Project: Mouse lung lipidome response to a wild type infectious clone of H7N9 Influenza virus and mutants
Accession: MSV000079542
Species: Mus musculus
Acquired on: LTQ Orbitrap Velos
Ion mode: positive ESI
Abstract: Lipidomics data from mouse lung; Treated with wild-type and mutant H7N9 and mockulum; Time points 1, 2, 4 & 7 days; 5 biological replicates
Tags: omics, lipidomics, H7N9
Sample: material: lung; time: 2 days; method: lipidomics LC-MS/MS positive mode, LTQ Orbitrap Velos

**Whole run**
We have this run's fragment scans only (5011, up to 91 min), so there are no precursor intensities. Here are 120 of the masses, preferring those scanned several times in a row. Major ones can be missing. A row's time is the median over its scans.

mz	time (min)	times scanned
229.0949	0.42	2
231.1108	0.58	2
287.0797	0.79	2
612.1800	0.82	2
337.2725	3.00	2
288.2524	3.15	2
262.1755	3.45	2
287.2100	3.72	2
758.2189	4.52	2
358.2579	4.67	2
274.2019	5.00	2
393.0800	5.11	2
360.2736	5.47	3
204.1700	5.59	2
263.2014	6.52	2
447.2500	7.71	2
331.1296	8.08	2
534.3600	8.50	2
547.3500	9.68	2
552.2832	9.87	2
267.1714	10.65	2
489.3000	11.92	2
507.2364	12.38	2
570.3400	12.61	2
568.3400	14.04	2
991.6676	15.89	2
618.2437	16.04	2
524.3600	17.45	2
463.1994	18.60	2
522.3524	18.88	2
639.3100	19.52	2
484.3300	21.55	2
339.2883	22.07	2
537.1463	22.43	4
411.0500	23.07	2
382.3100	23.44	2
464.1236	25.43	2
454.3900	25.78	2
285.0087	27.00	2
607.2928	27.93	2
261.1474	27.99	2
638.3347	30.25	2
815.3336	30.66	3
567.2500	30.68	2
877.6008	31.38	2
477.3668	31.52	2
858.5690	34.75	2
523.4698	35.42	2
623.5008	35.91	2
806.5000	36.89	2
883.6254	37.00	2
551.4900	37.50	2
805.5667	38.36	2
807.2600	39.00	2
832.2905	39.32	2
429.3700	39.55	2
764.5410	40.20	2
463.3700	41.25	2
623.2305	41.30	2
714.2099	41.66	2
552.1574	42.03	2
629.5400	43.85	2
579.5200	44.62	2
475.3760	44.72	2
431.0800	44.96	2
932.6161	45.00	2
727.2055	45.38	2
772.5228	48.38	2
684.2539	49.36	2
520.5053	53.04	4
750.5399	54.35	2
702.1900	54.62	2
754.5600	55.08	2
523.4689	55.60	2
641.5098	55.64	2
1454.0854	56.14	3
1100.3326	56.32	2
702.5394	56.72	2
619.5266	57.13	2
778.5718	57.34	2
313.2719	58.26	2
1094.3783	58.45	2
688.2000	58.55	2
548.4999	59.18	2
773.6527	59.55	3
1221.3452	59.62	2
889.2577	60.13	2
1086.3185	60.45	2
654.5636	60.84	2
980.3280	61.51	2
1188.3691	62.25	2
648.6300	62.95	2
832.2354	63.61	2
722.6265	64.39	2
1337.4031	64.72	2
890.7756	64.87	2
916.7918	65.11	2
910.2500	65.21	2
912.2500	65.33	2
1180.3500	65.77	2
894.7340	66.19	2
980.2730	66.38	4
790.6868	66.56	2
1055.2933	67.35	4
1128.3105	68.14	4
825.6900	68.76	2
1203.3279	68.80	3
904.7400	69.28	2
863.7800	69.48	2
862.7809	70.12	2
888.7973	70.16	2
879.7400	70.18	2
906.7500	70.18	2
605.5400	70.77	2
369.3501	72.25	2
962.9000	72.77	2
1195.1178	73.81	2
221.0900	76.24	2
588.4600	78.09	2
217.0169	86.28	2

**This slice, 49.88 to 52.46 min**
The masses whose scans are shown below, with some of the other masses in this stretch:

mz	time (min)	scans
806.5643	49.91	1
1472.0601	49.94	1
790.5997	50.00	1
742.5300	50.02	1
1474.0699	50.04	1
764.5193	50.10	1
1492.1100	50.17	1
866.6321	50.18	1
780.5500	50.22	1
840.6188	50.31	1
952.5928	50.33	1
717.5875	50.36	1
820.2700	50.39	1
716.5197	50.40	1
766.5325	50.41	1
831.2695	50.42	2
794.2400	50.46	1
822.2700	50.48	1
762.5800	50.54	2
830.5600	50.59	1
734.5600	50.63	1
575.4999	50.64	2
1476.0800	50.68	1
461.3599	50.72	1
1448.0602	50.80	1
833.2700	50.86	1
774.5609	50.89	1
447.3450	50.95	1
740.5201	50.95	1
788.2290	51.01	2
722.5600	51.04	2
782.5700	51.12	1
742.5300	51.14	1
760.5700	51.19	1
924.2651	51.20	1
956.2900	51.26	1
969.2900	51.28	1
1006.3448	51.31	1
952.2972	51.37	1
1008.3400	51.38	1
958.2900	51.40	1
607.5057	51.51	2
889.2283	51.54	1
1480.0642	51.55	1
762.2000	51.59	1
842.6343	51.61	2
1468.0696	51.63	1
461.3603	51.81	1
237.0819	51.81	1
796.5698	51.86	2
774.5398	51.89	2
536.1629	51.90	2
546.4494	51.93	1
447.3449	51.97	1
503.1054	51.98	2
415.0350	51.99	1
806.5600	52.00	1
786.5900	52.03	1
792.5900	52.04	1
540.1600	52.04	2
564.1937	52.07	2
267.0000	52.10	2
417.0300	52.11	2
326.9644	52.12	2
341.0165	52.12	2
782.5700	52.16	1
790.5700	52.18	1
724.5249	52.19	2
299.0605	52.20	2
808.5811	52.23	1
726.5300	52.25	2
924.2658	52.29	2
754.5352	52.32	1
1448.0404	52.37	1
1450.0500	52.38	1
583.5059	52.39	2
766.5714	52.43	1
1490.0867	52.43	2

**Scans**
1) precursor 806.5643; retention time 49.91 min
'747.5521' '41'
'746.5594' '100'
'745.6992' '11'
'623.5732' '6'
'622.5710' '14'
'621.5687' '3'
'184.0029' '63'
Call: A weak lead: PC 38:6, C46H80NO8P, [M+H]+. A better scan would help confirm this.
Annotated peaks:
  746.5594 C45H79O6P+•
  747.5521 C44H78NO6P+•

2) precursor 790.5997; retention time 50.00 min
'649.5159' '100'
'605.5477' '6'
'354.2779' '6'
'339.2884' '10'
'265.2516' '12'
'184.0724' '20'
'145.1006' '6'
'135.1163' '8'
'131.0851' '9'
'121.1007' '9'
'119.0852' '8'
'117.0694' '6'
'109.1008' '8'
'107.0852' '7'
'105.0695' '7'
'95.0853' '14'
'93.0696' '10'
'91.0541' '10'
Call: Fragments with one fitting formula: 145.1006 C11H13+, 135.1163 C10H15+, 131.0851 C10H11+, 121.1007 C9H13+, 119.0852 C9H11+, 117.0694 C9H9+, 109.1008 C8H13+, 107.0852 C8H11+, 105.0695 C8H9+, 95.0853 C7H11+, 93.0696 C7H9+, 91.0541 C7H7+. Formula: undetermined. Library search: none.

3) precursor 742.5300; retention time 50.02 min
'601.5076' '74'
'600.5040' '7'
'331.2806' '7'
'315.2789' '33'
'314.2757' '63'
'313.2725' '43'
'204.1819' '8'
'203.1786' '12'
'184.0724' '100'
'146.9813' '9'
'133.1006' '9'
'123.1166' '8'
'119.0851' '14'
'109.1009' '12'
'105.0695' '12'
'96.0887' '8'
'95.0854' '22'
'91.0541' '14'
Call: Tentative composition C39H78NNaO8P+. This spectrum alone may not be enough to confirm it.
Annotated peaks:
  91.0541 C7H7+
  95.0854 C7H11+
  105.0695 C8H9+
  109.1009 C8H13+
  119.0851 C9H11+
  123.1166 C9H15+
  133.1006 C10H13+
  146.9813 C2H5NaO4P+
  203.1786 C15H23+
  313.2725 C19H37O3+

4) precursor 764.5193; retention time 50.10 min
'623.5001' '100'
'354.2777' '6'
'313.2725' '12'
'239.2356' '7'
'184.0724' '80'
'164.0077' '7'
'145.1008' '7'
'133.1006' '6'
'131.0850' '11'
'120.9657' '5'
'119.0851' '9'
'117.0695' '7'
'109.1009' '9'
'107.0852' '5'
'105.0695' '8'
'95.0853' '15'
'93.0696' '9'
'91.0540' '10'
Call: The ion is C43H75NO8P+. Class: Glycerophospholipids.
Annotated peaks:
  91.0540 C7H7+
  93.0696 C7H9+
  95.0853 C7H11+
  105.0695 C8H9+
  107.0852 C8H11+
  109.1009 C8H13+
  117.0695 C9H9+
  119.0851 C9H11+
  131.0850 C10H11+
  133.1006 C10H13+
  145.1008 C11H13+
  184.0724 C5H15NO4P+
  239.2356 C16H31O+
  313.2725 C19H37O3+
  354.2777 C24H36NO+

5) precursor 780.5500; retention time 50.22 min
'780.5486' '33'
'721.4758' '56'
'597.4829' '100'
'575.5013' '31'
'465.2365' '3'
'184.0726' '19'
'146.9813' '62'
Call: Ion C42H80NNaO8P+, likely [M+Na]+ of C42H80NO8P; structure open. Class: Glycerophospholipids.
Annotated peaks:
  146.9813 C2H5NaO4P+
  721.4758 C39H71NaO8P+
  780.5486 C42H80NNaO8P+ precursor

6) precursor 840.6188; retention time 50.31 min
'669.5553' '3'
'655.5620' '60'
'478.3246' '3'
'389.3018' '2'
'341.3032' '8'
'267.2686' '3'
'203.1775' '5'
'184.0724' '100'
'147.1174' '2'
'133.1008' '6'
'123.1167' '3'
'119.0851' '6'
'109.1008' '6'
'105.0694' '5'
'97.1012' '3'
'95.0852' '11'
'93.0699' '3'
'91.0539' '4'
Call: Fragments with one fitting formula: 133.1008 C10H13+, 119.0851 C9H11+, 109.1008 C8H13+, 105.0694 C8H9+, 95.0852 C7H11+. Formula: undetermined. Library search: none.

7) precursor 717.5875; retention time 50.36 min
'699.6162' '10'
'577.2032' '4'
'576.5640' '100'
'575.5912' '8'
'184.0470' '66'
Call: Ranked ion formulas (unconfirmed): C40H82N2O6P+, score 0.26. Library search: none.

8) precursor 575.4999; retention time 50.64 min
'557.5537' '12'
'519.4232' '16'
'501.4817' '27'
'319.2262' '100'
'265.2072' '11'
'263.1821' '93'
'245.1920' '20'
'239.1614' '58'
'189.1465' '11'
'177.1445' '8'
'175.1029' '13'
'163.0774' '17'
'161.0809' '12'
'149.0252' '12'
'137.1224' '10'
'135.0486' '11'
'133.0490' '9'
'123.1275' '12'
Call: Tentative composition C37H67O4+. A better scan would help confirm this.

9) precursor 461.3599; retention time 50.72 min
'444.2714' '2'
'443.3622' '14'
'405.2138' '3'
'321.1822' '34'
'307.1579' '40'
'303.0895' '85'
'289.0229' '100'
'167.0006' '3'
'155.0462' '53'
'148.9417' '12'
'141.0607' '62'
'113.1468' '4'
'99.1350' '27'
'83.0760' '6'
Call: The ion is C29H49O4+. A better scan would help confirm this. Some main peaks are unassigned, so the spectrum may be mixed.

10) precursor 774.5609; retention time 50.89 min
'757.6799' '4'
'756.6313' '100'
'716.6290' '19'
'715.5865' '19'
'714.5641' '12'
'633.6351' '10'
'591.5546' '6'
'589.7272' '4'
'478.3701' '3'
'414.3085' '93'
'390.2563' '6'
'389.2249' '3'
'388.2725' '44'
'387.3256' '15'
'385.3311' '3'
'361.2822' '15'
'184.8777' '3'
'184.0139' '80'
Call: Tentative composition C42H81NO9P+. A better scan would help confirm this.

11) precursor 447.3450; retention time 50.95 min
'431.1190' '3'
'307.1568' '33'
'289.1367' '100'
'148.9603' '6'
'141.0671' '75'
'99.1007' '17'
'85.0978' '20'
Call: Tentative composition C28H47O4+. Some main peaks are unassigned, so the spectrum may be mixed.

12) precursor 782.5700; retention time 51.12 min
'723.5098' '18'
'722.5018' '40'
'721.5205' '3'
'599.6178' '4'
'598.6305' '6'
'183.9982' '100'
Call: Tentative composition C44H81NO8P+. A better scan would help confirm this. Some main peaks are unassigned, so the spectrum may be mixed.

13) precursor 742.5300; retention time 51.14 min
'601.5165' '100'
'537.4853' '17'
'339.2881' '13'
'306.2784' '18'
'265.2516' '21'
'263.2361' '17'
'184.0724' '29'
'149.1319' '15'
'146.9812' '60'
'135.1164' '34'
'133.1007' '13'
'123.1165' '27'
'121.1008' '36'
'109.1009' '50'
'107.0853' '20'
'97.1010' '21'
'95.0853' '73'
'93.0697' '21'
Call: Fragments with one fitting formula: 149.1319 C11H17+, 135.1164 C10H15+, 133.1007 C10H13+, 123.1165 C9H15+, 121.1008 C9H13+, 109.1009 C8H13+, 107.0853 C8H11+, 97.1010 C7H13+, 95.0853 C7H11+, 93.0697 C7H9+. Ranked ion formulas (unconfirmed): C39H78NNaO8P+, score 0.20. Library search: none.

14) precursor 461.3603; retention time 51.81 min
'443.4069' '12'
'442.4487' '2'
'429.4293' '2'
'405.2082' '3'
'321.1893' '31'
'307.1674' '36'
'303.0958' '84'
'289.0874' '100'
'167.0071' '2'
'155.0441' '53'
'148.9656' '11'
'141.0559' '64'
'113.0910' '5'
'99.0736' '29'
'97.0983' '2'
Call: Tentative composition C29H49O4+. A better scan would help confirm this. Some main peaks are unassigned, so the spectrum may be mixed.

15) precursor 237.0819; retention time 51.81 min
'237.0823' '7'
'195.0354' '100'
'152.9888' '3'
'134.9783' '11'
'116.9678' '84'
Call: Likely inorganic or metal-containing ion.

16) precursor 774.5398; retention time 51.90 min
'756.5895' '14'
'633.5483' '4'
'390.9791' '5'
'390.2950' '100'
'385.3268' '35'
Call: Tentative composition C45H77NO7P+. A better scan would help confirm this.

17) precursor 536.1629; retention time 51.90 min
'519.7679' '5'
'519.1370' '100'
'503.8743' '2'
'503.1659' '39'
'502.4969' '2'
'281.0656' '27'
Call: Likely siloxane background ion. A better scan would help confirm this.

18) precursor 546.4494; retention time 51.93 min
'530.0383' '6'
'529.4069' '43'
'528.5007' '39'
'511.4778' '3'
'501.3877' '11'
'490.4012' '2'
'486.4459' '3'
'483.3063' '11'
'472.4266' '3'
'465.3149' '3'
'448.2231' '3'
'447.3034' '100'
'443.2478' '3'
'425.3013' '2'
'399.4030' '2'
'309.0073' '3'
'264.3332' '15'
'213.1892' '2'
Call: The ion is C34H60NO4+. A better scan would help confirm this. Some main peaks are unassigned, so the spectrum may be mixed.

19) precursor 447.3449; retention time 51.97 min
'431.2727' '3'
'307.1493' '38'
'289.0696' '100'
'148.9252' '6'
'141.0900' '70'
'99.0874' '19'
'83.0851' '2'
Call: Tentative composition C28H47O4+. Some main peaks are unassigned, so the spectrum may be mixed.

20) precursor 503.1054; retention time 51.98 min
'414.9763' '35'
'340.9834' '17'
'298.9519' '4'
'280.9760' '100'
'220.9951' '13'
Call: Likely siloxane background ion. A better scan would help confirm this.

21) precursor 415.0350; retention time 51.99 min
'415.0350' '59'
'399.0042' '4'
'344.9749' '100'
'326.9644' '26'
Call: Likely inorganic or metal-containing ion. A better scan would help confirm this.

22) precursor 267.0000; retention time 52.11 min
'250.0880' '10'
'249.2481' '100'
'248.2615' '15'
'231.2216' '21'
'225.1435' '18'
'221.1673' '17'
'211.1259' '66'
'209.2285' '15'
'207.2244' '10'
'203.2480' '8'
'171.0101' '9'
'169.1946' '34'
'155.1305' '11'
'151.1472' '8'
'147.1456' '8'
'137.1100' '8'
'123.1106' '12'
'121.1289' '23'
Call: Formula: undetermined. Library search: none.

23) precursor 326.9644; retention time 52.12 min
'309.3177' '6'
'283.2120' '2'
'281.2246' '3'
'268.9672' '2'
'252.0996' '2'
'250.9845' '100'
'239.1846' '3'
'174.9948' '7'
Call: Formula: undetermined. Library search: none.

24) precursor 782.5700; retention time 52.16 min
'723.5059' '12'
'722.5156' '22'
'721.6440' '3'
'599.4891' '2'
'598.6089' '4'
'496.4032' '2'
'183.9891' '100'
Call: Tentative composition C44H81NO8P+. A better scan would help confirm this.

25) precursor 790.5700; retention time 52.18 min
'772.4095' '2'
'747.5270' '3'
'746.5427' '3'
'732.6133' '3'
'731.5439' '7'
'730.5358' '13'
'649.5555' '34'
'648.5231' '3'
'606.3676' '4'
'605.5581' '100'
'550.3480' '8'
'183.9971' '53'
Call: Tentative composition C46H81NO7P+. A better scan would help confirm this.

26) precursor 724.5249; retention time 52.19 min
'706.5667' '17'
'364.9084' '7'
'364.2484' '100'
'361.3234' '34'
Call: Probably PE 36:3, C41H76NO8P, as [M+H-H2O]+.
Annotated peaks:
  364.2484 C21H34NO4+

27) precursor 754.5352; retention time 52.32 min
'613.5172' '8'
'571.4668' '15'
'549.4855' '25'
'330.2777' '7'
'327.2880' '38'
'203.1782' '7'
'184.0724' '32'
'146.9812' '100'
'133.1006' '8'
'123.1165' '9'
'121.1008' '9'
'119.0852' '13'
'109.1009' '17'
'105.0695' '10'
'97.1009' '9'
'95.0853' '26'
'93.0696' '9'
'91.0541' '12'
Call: The ion is C42H77NO8P+. Class: Glycerophospholipids.
Annotated peaks:
  91.0541 C7H7+
  93.0696 C7H9+
  95.0853 C7H11+
  97.1009 C7H13+
  105.0695 C8H9+
  109.1009 C8H13+
  119.0852 C9H11+
  121.1008 C9H13+
  123.1165 C9H15+
  133.1006 C10H13+
  184.0724 C5H15NO4P+
  203.1782 C15H23+
  327.2880 C20H39O3+
  330.2777 C22H36NO+
  549.4855 C35H65O4+
  613.5172 C40H69O4+

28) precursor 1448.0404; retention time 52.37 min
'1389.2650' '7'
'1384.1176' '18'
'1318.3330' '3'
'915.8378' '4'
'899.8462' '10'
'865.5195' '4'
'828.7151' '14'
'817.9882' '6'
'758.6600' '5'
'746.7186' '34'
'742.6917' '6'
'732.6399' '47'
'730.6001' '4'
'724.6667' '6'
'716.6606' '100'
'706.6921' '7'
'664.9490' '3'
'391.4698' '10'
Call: Tentative composition C82H149N2O14P2+. Another ion of the same compound would help confirm this. Some main peaks are unassigned, so the spectrum may be mixed.

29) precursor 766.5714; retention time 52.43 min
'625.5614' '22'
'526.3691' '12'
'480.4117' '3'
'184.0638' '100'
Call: Tentative composition C44H81NO7P+.

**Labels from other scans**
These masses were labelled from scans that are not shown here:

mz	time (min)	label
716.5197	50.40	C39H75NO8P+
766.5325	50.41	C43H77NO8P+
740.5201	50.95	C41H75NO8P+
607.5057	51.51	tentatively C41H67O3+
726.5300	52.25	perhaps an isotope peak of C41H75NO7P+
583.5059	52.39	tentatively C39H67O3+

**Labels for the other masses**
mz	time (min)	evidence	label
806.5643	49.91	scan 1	tentatively PC 38:6, C46H80NO8P [M+H]+
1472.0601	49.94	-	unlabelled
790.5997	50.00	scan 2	unlabelled
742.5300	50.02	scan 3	tentatively C39H78NNaO8P+
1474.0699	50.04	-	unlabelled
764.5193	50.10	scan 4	C43H75NO8P+
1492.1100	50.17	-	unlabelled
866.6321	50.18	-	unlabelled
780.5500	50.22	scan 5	probably C42H80NO8P [M+Na]+
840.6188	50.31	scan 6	unlabelled
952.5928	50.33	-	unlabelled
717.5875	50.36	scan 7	unlabelled
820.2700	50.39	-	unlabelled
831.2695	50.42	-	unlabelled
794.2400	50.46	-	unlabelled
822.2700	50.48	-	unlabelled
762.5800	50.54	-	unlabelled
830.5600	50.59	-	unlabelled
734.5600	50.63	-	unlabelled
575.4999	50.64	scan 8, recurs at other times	tentatively C37H67O4+ (perhaps background, or a peak's tail)
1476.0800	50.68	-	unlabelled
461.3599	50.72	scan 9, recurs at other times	probably C29H49O4+ (the spectrum may be mixed) (perhaps background, or a peak's tail)
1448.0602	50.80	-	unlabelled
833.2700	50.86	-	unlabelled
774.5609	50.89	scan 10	tentatively C42H81NO9P+
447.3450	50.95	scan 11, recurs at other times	tentatively C28H47O4+ (the spectrum may be mixed) (perhaps background, or a peak's tail)
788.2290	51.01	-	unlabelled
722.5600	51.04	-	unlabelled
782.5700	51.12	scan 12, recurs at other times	tentatively C44H81NO8P+ (the spectrum may be mixed) (perhaps background, or a peak's tail)
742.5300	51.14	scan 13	unlabelled
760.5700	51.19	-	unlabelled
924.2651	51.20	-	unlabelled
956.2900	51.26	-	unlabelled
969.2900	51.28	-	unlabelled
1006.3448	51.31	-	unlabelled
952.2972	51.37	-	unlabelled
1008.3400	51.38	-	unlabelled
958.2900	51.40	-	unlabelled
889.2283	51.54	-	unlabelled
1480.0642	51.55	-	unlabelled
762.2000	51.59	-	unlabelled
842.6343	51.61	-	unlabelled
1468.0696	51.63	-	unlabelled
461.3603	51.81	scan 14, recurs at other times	tentatively C29H49O4+ (the spectrum may be mixed) (perhaps background, or a peak's tail)
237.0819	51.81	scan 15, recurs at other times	probably an inorganic or metal-containing ion (perhaps background, or a peak's tail)
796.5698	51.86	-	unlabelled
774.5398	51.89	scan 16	tentatively C45H77NO7P+
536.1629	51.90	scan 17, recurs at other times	probably a siloxane background ion (perhaps background, or a peak's tail)
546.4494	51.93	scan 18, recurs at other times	probably C34H60NO4+ (the spectrum may be mixed) (perhaps background, or a peak's tail)
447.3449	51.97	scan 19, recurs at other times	tentatively C28H47O4+ (the spectrum may be mixed) (perhaps background, or a peak's tail)
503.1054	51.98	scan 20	probably a siloxane background ion
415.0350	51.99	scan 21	probably an inorganic or metal-containing ion
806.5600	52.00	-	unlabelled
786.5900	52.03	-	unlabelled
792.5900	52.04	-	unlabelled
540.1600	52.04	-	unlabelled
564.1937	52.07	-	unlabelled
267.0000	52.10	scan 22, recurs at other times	unlabelled (perhaps background, or a peak's tail)
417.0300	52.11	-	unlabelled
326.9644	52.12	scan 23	unlabelled
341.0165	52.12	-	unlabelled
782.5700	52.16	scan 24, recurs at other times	tentatively C44H81NO8P+ (perhaps background, or a peak's tail)
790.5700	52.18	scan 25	tentatively C46H81NO7P+
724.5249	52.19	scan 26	likely PE 36:3, C41H76NO8P [M+H-H2O]+
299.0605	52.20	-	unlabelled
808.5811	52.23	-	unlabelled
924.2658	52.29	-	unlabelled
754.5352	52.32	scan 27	C42H77NO8P+
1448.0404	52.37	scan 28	tentatively C82H149N2O14P2+ (the spectrum may be mixed)
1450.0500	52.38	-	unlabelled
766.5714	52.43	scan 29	tentatively C44H81NO7P+
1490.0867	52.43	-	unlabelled